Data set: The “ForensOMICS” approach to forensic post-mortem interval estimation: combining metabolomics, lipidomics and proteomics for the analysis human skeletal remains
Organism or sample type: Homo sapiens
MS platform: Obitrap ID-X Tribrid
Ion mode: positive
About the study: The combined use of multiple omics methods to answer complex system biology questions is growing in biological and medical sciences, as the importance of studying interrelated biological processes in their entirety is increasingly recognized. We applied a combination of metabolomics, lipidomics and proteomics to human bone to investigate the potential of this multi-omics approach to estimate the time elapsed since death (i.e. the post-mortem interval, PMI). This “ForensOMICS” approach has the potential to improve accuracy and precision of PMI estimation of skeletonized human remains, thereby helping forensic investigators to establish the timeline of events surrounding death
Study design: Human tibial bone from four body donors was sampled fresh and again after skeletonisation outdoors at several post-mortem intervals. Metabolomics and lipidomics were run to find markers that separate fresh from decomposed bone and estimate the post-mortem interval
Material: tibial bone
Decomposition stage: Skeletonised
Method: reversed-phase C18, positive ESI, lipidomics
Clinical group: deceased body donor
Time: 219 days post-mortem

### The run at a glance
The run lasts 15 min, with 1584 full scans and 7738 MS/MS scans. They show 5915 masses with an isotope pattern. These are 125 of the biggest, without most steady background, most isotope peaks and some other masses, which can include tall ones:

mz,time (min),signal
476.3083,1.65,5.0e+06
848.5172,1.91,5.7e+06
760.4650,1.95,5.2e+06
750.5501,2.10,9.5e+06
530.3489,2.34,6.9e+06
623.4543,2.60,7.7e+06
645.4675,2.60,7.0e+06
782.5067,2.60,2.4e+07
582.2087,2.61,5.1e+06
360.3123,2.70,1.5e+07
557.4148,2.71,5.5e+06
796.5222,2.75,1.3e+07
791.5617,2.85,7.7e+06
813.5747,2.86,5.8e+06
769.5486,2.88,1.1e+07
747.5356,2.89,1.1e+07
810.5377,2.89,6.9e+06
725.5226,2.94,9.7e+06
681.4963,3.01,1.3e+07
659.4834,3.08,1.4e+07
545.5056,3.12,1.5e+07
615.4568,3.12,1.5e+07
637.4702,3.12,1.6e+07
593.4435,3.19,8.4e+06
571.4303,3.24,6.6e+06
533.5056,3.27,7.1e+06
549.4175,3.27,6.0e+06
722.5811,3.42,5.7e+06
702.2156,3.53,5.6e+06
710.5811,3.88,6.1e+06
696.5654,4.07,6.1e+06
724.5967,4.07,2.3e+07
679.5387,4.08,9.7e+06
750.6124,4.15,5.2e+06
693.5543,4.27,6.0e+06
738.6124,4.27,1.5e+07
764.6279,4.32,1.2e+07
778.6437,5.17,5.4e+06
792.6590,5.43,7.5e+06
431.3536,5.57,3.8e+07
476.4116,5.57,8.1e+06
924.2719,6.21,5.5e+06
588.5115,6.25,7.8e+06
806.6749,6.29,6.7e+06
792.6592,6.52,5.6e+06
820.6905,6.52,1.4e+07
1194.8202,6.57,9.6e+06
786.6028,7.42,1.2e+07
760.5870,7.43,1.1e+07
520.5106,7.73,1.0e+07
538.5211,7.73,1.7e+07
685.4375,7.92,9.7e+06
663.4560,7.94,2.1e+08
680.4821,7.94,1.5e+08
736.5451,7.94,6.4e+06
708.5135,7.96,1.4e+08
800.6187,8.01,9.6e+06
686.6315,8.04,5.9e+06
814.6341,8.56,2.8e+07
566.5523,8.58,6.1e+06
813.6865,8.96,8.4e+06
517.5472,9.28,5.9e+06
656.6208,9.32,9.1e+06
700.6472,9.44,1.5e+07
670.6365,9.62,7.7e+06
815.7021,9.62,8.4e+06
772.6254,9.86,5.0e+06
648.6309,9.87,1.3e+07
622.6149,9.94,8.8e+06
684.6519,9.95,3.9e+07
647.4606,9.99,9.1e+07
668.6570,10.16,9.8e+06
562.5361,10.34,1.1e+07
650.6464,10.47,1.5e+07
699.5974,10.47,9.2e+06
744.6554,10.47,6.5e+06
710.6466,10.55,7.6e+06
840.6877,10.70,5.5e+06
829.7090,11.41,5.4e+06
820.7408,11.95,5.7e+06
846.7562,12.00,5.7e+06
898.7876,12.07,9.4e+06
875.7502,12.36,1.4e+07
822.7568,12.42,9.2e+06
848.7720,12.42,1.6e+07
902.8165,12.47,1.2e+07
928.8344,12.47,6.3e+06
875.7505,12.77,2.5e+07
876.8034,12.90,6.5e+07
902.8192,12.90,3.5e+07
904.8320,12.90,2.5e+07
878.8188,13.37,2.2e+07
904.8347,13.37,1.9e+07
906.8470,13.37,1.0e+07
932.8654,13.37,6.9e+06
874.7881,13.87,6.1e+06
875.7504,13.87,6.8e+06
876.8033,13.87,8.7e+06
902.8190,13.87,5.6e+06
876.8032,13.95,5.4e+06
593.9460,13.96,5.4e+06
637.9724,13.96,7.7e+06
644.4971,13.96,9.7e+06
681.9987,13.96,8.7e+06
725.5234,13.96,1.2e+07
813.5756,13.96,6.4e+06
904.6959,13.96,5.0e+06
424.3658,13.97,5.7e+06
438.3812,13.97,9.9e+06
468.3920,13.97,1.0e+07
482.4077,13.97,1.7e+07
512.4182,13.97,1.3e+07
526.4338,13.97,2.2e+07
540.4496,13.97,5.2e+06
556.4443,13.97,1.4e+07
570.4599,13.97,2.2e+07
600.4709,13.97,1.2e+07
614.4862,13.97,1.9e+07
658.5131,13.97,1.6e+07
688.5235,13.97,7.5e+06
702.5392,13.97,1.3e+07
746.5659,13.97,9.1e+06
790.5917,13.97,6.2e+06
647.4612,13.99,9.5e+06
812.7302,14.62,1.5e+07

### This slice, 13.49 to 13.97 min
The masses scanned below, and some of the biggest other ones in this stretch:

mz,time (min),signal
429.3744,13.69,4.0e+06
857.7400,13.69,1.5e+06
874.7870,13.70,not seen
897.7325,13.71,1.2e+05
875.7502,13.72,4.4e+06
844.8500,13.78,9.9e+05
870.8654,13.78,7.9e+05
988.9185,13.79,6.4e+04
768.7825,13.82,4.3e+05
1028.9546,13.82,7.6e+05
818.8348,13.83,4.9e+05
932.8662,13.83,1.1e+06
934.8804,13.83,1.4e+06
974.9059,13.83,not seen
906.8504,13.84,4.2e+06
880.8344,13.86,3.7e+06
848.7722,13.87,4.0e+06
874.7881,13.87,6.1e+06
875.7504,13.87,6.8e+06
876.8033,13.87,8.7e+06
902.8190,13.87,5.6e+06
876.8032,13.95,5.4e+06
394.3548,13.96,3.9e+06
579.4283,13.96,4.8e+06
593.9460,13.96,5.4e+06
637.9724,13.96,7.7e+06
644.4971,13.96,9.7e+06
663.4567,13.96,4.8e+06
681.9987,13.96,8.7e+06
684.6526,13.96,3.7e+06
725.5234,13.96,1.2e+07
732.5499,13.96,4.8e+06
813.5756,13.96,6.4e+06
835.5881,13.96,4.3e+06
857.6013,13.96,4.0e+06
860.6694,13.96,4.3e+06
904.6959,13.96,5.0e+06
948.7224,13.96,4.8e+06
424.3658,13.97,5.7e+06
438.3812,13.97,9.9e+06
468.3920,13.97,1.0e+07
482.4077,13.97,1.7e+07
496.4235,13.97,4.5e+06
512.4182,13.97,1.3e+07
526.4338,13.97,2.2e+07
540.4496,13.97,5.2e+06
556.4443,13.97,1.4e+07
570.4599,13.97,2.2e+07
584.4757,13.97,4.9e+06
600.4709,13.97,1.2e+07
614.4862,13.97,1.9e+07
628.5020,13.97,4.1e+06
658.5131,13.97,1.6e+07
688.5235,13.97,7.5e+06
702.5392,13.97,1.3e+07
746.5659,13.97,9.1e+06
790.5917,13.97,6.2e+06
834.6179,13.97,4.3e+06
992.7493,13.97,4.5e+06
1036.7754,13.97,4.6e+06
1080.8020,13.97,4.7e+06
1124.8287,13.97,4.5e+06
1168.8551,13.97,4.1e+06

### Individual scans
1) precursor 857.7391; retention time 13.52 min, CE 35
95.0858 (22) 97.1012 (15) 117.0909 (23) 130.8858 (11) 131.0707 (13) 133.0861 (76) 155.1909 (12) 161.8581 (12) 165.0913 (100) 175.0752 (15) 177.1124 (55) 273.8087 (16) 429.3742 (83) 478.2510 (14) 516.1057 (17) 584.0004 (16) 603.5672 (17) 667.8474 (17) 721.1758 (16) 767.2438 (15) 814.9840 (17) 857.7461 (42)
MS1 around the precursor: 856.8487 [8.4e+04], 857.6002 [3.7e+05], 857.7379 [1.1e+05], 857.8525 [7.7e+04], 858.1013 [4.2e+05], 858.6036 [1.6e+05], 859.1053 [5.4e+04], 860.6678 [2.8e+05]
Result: Tentative composition C58H97O4+. This ion alone may not settle the call. Confidence 0.75. The spectrum may be mixed.
Peak formulas, by exact mass:
- 857.7461 C58H97O4+ (precursor)
- 429.3742 C29H49O2+
- 175.0752 C11H11O2+
- 165.0913 C10H13O2+
- 131.0707 C6H11O3+
- 117.0909 C6H13O2+
- 97.1012 C7H13+
- 95.0858 C7H11+

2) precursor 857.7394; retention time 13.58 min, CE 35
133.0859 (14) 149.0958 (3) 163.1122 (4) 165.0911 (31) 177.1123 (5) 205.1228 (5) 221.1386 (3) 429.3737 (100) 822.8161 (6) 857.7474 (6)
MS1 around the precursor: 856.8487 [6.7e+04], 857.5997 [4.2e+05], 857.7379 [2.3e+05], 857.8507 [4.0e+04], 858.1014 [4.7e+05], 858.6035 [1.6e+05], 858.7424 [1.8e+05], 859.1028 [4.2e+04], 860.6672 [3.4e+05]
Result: The ion is C58H97O4+. This ion alone may not settle the call. Confidence 0.90.
Peak formulas, by exact mass:
- 857.7474 C58H97O4+ (precursor)
- 429.3737 C29H49O2+
- 205.1228 C13H17O2+
- 165.0911 C10H13O2+

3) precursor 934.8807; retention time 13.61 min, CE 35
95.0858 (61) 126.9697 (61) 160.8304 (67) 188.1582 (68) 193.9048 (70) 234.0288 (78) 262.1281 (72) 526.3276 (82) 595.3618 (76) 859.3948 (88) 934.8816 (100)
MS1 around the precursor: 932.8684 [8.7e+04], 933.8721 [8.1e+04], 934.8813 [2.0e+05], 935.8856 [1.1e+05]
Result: Tentative composition C59H116NO6+. Some main peaks are unassigned, so the spectrum may be mixed.

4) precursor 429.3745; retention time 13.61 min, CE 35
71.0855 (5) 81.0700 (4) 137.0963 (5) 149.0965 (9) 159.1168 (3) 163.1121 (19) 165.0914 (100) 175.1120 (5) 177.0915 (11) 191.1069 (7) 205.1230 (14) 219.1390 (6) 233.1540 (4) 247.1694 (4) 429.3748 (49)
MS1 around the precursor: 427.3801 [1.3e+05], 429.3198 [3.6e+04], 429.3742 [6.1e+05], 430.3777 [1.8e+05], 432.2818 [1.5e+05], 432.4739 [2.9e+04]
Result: The ion is C29H49O2+. Confidence 0.99. Likely class: Prenol lipids.
Peak formulas, by exact mass:
- 429.3748 C29H49O2+ (precursor)
- 219.1390 C14H19O2+
- 205.1230 C13H17O2+
- 191.1069 C12H15O2+
- 177.0915 C11H13O2+
- 175.1120 C12H15O+
- 165.0914 C10H13O2+
- 163.1121 C11H15O+
- 149.0965 C10H13O+
- 137.0963 C9H13O+
- 71.0855 C5H11+
Possible structures (probability):
- Cc1c(C)c2c(c(C)c1O)C=CC(C)(CCCC(C)CCCC(C)CCCC(C)C)O2 as [M+H]+: 0.12
- Tocopherylquinone, CC1=C(C)C(=O)C(CCC(C)(O)CCCC(C)CCCC(C)CCCC(C)C)=C(C)C1=O as [M+H-H2O]+: 0.09
- Cc1c(C)c2c(c(C)c1O)CCC(C)(CCCC(C)CCCC(C)CCCC(C)(C)O)O2 as [M+H-H2O]+: 0.04
- 13-hydroxy-alpha-tocopherol, Cc1c(C)c2c(c(C)c1O)CCC(C)(CCCC(C)CCCC(C)CCCC(C)CO)O2 as [M+H-H2O]+: 0.03
- something else: 0.72

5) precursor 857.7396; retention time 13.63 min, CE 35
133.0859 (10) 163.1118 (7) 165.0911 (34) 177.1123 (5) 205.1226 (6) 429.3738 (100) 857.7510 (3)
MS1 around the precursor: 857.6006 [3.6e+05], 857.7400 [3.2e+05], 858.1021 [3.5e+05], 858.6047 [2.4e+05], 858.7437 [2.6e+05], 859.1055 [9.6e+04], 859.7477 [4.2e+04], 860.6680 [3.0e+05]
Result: The ion is C58H97O4+. This ion alone may not settle the call. Confidence 0.95.
Peak formulas, by exact mass:
- 429.3738 C29H49O2+
- 205.1226 C13H17O2+
- 165.0911 C10H13O2+
- 163.1118 C11H15O+

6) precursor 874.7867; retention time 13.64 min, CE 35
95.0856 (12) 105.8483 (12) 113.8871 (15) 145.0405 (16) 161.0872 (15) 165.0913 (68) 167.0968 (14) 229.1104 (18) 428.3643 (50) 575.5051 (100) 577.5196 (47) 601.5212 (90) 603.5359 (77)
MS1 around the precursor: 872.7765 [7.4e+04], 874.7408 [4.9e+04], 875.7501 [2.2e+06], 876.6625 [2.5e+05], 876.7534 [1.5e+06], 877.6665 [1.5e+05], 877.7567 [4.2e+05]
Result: [M+NH4]+ of TG 52:3, C55H100O6 (rule-based lipid annotation).
Peak formulas, by exact mass:
- 603.5359 C39H71O4+
- 601.5212 C39H69O4+
- 577.5196 C37H69O4+
- 575.5051 C37H67O4+
- 428.3643 C29H48O2+•
- 229.1104 C14H15NO2+•
- 165.0913 C10H13O2+
- 95.0856 C7H11+

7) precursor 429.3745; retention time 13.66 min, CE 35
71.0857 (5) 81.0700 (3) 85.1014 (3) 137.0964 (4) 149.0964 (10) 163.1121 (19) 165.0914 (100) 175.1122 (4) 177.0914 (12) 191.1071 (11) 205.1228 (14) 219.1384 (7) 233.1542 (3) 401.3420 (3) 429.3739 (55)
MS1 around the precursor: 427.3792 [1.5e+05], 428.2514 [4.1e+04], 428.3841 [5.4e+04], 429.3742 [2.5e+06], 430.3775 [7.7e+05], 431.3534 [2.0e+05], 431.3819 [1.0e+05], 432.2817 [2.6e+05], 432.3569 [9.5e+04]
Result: The ion is C29H49O2+. Confidence 0.99. Likely class: Prenol lipids. Possibly formed in the source.
Peak formulas, by exact mass:
- 429.3739 C29H49O2+ (precursor)
- 219.1384 C14H19O2+
- 205.1228 C13H17O2+
- 191.1071 C12H15O2+
- 177.0914 C11H13O2+
- 165.0914 C10H13O2+
- 163.1121 C11H15O+
- 149.0964 C10H13O+
- 71.0857 C5H11+

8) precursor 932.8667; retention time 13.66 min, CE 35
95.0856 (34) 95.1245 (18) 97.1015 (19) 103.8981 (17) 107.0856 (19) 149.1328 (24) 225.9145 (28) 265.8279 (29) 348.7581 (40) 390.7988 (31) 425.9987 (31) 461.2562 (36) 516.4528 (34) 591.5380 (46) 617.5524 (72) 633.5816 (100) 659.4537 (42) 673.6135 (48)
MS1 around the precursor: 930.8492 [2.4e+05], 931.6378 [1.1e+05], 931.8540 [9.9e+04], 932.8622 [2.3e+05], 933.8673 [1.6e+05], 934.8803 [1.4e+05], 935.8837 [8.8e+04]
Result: Tentative composition C59H114NO6+.
Peak formulas, by exact mass:
- 673.6135 C44H81O4+
- 633.5816 C41H77O4+
- 617.5524 C40H73O4+
- 516.4528 C34H60O3+•
- 149.1328 C11H17+
- 107.0856 C8H11+
- 97.1015 C7H13+
- 95.0856 C7H11+

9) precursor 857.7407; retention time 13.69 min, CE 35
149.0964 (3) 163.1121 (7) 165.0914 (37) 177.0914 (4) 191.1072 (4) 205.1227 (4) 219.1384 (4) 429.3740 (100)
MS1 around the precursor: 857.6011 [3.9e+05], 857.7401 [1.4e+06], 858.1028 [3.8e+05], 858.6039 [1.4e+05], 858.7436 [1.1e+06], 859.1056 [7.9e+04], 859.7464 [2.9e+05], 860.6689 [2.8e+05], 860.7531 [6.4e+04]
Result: The ion is C58H97O4+. This ion alone may not settle the call. Confidence 0.96.
Peak formulas, by exact mass:
- 429.3740 C29H49O2+
- 205.1227 C13H17O2+
- 177.0914 C11H13O2+
- 165.0914 C10H13O2+
- 163.1121 C11H15O+

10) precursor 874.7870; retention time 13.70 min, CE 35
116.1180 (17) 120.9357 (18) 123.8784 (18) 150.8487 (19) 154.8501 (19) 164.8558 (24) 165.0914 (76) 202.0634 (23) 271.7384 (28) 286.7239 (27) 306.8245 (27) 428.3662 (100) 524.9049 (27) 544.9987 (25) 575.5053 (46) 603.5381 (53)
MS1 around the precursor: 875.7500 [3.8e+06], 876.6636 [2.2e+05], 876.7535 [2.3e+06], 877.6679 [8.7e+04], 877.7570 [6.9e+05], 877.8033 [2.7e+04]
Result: Lipid: TG 52:3 (C55H100O6, [M+NH4]+).
Peak formulas, by exact mass:
- 575.5053 C37H67O4+
- 428.3662 C29H48O2+•
- 202.0634 C12H10O3+•
- 165.0914 C10H13O2+

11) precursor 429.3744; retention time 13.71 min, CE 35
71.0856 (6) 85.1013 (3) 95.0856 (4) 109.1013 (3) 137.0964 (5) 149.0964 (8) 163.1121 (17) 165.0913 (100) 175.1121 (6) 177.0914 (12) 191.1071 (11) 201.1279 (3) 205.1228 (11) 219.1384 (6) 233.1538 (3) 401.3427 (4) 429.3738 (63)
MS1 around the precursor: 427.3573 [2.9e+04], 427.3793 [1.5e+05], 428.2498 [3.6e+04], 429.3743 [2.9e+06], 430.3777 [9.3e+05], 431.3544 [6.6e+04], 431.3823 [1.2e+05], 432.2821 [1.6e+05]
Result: The ion is C29H49O2+. Confidence 0.98. Likely class: Prenol lipids. Possibly formed in the source.
Peak formulas, by exact mass:
- 429.3738 C29H49O2+ (precursor)
- 219.1384 C14H19O2+
- 205.1228 C13H17O2+
- 191.1071 C12H15O2+
- 177.0914 C11H13O2+
- 175.1121 C12H15O+
- 165.0913 C10H13O2+
- 163.1121 C11H15O+
- 149.0964 C10H13O+
- 137.0964 C9H13O+
- 71.0856 C5H11+

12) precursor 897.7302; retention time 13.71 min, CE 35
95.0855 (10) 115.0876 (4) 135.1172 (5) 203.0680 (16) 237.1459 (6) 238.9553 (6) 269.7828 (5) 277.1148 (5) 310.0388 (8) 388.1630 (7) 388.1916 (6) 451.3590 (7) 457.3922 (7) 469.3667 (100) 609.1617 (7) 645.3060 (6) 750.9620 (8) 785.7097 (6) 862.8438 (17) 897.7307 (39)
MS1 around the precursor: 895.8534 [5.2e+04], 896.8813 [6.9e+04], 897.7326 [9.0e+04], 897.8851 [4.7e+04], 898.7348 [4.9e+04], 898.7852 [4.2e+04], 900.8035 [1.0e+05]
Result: Tentative composition C55H102KO6+.
Peak formulas, by exact mass:
- 897.7307 C55H102KO6+ (precursor)
- 451.3590 C31H47O2+
- 203.0680 C7H16KO4+
- 135.1172 C10H15+
- 95.0855 C7H11+

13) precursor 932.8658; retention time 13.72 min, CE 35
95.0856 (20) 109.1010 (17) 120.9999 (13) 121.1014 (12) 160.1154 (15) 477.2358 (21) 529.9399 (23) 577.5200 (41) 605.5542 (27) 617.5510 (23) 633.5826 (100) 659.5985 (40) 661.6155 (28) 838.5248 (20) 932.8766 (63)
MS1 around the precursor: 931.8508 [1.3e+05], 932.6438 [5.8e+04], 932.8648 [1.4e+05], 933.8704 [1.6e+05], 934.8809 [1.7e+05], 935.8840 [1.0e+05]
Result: Lipid: TG 56:2 (C59H110O6, [M+NH4]+).
Peak formulas, by exact mass:
- 661.6155 C43H81O4+
- 659.5985 C43H79O4+
- 633.5826 C41H77O4+
- 617.5510 C40H73O4+
- 577.5200 C37H69O4+
- 121.1014 C9H13+
- 109.1010 C8H13+
- 95.0856 C7H11+

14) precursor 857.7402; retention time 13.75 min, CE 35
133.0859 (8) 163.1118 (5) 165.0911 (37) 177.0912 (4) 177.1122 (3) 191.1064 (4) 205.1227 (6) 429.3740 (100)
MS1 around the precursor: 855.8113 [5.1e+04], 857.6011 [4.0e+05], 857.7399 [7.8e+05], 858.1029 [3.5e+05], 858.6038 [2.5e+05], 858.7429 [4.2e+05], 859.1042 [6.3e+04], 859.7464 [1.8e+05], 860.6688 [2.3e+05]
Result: The ion is C58H97O4+. This ion alone may not settle the call. Confidence 0.95.
Peak formulas, by exact mass:
- 429.3740 C29H49O2+
- 205.1227 C13H17O2+
- 177.0912 C11H13O2+
- 165.0911 C10H13O2+
- 163.1118 C11H15O+

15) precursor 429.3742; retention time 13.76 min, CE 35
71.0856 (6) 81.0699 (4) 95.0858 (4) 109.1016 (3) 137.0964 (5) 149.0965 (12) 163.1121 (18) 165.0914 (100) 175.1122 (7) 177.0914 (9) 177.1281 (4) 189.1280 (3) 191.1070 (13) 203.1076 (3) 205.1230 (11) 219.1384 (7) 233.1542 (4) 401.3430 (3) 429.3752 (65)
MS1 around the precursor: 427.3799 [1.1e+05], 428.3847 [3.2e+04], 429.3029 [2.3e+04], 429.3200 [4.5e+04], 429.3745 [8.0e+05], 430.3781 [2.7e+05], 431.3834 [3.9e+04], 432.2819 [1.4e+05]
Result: The ion is C29H49O2+. Possibly formed in the source. Confidence 0.98.
Peak formulas, by exact mass:
- 429.3752 C29H49O2+ (precursor)
- 219.1384 C14H19O2+
- 205.1230 C13H17O2+
- 191.1070 C12H15O2+
- 177.0914 C11H13O2+
- 175.1122 C12H15O+
- 165.0914 C10H13O2+
- 163.1121 C11H15O+
- 149.0965 C10H13O+
- 137.0964 C9H13O+
- 95.0858 C7H11+
- 71.0856 C5H11+

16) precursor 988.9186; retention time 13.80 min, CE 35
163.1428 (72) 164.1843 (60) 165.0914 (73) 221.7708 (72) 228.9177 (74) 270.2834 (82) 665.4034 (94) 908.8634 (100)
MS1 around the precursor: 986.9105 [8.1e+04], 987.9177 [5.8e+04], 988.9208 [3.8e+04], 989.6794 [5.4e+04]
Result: Tentative composition C63H120NO6+. What was isolated is the M+2 isotope of that ion.

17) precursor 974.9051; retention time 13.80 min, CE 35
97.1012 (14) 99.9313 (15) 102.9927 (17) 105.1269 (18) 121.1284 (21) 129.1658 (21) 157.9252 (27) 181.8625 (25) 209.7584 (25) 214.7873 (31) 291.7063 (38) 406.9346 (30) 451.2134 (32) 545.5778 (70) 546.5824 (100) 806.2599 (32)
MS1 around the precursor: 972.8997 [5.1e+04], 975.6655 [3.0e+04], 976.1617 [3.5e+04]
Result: Tentative composition C62H118NO6+. What was isolated is the M+2 isotope of that ion.

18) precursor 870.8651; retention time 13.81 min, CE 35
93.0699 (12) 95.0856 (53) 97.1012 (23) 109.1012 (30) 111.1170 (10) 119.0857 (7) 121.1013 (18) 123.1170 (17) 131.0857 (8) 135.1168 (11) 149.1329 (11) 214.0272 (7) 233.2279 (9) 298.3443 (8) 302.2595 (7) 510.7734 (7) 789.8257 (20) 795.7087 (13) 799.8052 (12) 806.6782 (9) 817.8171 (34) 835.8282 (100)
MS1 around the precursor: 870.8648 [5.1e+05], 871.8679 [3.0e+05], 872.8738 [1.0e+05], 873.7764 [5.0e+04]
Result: C58H112NO3+; most likely C58H108O3 as [M+NH4]+. No structure assigned. Confidence 0.84.
Peak formulas, by exact mass:
- 835.8282 C58H107O2+ loss of H2O + NH3
- 817.8171 C58H105O+ loss of 2 H2O + NH3
- 799.8052 C58H103+
- 149.1329 C11H17+
- 135.1168 C10H15+
- 131.0857 C10H11+
- 123.1170 C9H15+
- 121.1013 C9H13+
- 119.0857 C9H11+
- 111.1170 C8H15+
- 109.1012 C8H13+
- 97.1012 C7H13+
- 95.0856 C7H11+
- 93.0699 C7H9+

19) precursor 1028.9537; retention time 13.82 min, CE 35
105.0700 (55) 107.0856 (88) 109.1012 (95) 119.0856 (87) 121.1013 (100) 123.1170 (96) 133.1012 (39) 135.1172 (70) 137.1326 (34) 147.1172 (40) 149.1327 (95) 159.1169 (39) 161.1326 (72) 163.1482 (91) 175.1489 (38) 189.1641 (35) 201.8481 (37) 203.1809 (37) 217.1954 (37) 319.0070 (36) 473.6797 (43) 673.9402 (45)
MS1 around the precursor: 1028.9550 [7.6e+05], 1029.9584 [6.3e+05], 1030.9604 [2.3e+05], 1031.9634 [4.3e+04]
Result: Small ions: 163.1482 C12H19+, 161.1326 C12H17+, 159.1169 C12H15+, 149.1327 C11H17+, 147.1172 C11H15+, 137.1326 C10H17+, 135.1172 C10H15+, 123.1170 C9H15+, 121.1013 C9H13+, 119.0856 C9H11+, 109.1012 C8H13+, 107.0856 C8H11+, 105.0700 C8H9+. No formula scored well. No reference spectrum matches.

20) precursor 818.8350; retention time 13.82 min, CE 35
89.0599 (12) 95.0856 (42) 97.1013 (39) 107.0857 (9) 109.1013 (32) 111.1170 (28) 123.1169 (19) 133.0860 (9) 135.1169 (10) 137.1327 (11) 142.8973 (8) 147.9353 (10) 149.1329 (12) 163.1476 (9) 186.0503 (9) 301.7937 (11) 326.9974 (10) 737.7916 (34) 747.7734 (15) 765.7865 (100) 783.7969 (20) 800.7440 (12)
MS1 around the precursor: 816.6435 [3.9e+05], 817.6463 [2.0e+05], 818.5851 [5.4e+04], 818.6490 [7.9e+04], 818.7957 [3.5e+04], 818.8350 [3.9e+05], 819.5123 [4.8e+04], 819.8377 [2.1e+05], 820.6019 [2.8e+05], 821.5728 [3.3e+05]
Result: C54H108NO3+; most likely C54H104O3 as [M+NH4]+. No structure assigned. Confidence 0.83.
Peak formulas, by exact mass:
- 783.7969 C54H103O2+ loss of H2O + NH3
- 765.7865 C54H101O+ loss of 2 H2O + NH3
- 747.7734 C54H99+
- 737.7916 C53H101+
- 163.1476 C12H19+
- 149.1329 C11H17+
- 137.1327 C10H17+
- 135.1169 C10H15+
- 123.1169 C9H15+
- 111.1170 C8H15+
- 109.1013 C8H13+
- 107.0857 C8H11+
- 97.1013 C7H13+
- 95.0856 C7H11+

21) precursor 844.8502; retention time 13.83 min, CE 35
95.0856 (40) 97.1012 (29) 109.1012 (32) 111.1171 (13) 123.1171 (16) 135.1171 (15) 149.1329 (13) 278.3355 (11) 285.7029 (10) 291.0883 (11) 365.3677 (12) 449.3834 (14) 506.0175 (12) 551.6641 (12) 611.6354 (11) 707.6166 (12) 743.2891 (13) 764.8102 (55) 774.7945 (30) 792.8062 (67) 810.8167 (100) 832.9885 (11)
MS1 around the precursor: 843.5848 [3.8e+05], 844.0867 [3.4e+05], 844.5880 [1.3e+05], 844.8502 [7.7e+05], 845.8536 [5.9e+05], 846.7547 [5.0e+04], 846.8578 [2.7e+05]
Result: Tentative composition C56H110NO3+. This scan alone may not settle the call. Confidence 0.72.
Peak formulas, by exact mass:
- 810.8167 C56H106O2+•
- 792.8062 C56H104O+•
- 611.6354 C40H83O3+
- 149.1329 C11H17+
- 135.1171 C10H15+
- 123.1171 C9H15+
- 111.1171 C8H15+
- 109.1012 C8H13+
- 97.1012 C7H13+
- 95.0856 C7H11+

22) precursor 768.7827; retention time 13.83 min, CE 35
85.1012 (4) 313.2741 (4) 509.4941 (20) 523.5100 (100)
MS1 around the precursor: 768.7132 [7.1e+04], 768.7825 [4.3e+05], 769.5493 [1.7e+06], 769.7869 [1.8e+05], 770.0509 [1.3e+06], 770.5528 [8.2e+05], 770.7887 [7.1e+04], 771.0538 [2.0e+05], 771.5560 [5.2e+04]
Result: Tentative composition C49H102NO4+. Some main peaks are unassigned, so the spectrum may be mixed.

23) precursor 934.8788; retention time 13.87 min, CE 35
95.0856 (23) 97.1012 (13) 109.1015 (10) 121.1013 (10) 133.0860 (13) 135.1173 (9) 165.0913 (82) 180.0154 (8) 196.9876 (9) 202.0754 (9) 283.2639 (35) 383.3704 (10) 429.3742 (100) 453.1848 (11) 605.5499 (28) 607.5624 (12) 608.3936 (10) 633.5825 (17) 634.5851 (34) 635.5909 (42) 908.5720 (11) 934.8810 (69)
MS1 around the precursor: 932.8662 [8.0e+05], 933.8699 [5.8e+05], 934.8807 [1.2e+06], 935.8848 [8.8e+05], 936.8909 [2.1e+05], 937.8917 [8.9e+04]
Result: Tentative composition C59H116NO6+.
Peak formulas, by exact mass:
- 934.8810 C59H116NO6+ (precursor)
- 633.5825 C41H77O4+
- 605.5499 C39H73O4+
- 429.3742 C29H49O2+
- 283.2639 C18H35O2+
- 165.0913 C10H13O2+
- 135.1173 C10H15+
- 121.1013 C9H13+
- 109.1015 C8H13+
- 97.1012 C7H13+
- 95.0856 C7H11+

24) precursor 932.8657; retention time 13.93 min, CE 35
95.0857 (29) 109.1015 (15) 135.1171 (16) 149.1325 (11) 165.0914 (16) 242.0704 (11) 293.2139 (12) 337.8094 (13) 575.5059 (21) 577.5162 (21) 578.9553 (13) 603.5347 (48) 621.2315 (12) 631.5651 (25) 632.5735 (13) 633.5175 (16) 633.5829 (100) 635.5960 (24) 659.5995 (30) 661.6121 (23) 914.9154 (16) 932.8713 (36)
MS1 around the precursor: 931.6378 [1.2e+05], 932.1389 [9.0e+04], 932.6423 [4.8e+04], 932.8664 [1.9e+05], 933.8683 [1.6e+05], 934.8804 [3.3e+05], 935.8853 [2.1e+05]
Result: [M+NH4]+ of TG 56:2, C59H110O6 (rule-based lipid annotation).
Peak formulas, by exact mass:
- 932.8713 C59H114NO6+ (precursor)
- 661.6121 C43H81O4+
- 659.5995 C43H79O4+
- 635.5960 C41H79O4+
- 633.5829 C41H77O4+
- 632.5735 C41H76O4+•
- 631.5651 C41H75O4+
- 603.5347 C39H71O4+
- 575.5059 C37H67O4+
- 293.2139 C21H27N+•
- 165.0914 C10H13O2+
- 149.1325 C11H17+
- 135.1171 C10H15+
- 109.1015 C8H13+
- 95.0857 C7H11+

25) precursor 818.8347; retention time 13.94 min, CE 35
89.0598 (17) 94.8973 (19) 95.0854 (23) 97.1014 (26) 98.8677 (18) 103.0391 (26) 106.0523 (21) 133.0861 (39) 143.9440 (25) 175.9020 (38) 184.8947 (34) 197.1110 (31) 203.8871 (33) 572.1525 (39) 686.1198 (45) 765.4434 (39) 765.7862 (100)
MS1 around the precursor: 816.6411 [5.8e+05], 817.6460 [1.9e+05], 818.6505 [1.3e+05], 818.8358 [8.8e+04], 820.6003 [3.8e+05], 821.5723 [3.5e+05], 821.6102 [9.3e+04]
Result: Likely the lipid Cer 54:0;O3 (C54H109NO4, [M+H-H2O]+). Some main peaks are unassigned, so the spectrum may be mixed. The spectrum may be mixed.

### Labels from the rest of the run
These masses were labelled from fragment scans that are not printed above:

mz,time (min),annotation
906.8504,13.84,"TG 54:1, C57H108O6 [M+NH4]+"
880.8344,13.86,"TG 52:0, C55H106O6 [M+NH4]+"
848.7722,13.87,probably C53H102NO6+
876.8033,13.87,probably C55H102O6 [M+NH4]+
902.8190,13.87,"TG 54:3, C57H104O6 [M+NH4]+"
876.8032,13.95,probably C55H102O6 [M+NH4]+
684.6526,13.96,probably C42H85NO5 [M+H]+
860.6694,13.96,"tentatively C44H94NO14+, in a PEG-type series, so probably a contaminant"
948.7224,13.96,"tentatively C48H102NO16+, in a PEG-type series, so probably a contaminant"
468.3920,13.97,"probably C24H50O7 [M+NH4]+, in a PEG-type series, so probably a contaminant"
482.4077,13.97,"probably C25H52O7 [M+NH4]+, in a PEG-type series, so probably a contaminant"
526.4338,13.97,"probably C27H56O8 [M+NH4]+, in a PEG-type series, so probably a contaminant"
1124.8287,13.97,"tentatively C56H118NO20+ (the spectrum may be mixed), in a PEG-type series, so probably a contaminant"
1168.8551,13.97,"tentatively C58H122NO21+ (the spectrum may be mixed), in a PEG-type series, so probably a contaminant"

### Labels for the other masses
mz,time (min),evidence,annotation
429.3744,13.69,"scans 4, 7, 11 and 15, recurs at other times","C29H49O2+ (perhaps background, or a peak's tail)"
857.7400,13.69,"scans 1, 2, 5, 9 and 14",tentatively C58H97O4+ (the spectrum may be mixed)
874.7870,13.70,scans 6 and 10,"TG 52:3, C55H100O6 [M+NH4]+ (not in the survey scan, so doubtful)"
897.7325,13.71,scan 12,tentatively C55H102KO6+
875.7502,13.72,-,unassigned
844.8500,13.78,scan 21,tentatively C56H110NO3+
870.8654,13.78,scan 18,probably C58H108O3 [M+NH4]+
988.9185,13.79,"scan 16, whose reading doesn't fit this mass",unassigned
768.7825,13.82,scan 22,tentatively C49H102NO4+ (the spectrum may be mixed)
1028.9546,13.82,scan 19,unassigned
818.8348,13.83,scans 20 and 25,"likely Cer 54:0;O3, C54H109NO4 [M+H-H2O]+ (the spectrum may be mixed)"
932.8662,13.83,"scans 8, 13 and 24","TG 56:2, C59H110O6 [M+NH4]+"
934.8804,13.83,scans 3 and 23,tentatively C59H116NO6+ (the spectrum may be mixed)
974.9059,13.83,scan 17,"perhaps an isotope peak of C62H118NO6+ (not in the survey scan, so doubtful)"
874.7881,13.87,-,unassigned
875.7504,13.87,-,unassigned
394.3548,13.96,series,"likely a PEG-type polymer or detergent, in a series 44.026 Da apart in neutral mass"
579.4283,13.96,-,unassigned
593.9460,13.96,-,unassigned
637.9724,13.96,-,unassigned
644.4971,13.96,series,"likely a PEG-type polymer or detergent, in a series 44.026 Da apart in neutral mass"
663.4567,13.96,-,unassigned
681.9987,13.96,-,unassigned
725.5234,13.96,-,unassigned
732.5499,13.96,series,"likely a PEG-type polymer or detergent, in a series 44.026 Da apart in neutral mass"
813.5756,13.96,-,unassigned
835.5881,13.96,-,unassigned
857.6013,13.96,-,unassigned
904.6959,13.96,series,"likely a PEG-type polymer or detergent, in a series 44.026 Da apart in neutral mass"
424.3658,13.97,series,"likely a PEG-type polymer or detergent, in a series 44.026 Da apart in neutral mass"
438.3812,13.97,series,"likely a PEG-type polymer or detergent, in a series 44.026 Da apart in neutral mass"
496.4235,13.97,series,"likely a PEG-type polymer or detergent, in a series 44.026 Da apart in neutral mass"
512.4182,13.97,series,"likely a PEG-type polymer or detergent, in a series 44.026 Da apart in neutral mass"
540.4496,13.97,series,"likely a PEG-type polymer or detergent, in a series 44.026 Da apart in neutral mass"
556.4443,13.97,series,"likely a PEG-type polymer or detergent, in a series 44.026 Da apart in neutral mass"
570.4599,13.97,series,"likely a PEG-type polymer or detergent, in a series 44.026 Da apart in neutral mass"
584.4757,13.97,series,"likely a PEG-type polymer or detergent, in a series 44.026 Da apart in neutral mass"
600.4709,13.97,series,"likely a PEG-type polymer or detergent, in a series 44.026 Da apart in neutral mass"
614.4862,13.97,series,"likely a PEG-type polymer or detergent, in a series 44.026 Da apart in neutral mass"
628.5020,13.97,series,"likely a PEG-type polymer or detergent, in a series 44.026 Da apart in neutral mass"
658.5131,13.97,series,"likely a PEG-type polymer or detergent, in a series 44.026 Da apart in neutral mass"
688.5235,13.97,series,"likely a PEG-type polymer or detergent, in a series 44.026 Da apart in neutral mass"
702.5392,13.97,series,"likely a PEG-type polymer or detergent, in a series 44.026 Da apart in neutral mass"
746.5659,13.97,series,"likely a PEG-type polymer or detergent, in a series 44.026 Da apart in neutral mass"
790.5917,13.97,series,"likely a PEG-type polymer or detergent, in a series 44.026 Da apart in neutral mass"
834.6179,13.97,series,"likely a PEG-type polymer or detergent, in a series 44.026 Da apart in neutral mass"
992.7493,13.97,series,"likely a PEG-type polymer or detergent, in a series 44.026 Da apart in neutral mass"
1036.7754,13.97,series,"likely a PEG-type polymer or detergent, in a series 44.026 Da apart in neutral mass"
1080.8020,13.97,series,"likely a PEG-type polymer or detergent, in a series 44.026 Da apart in neutral mass"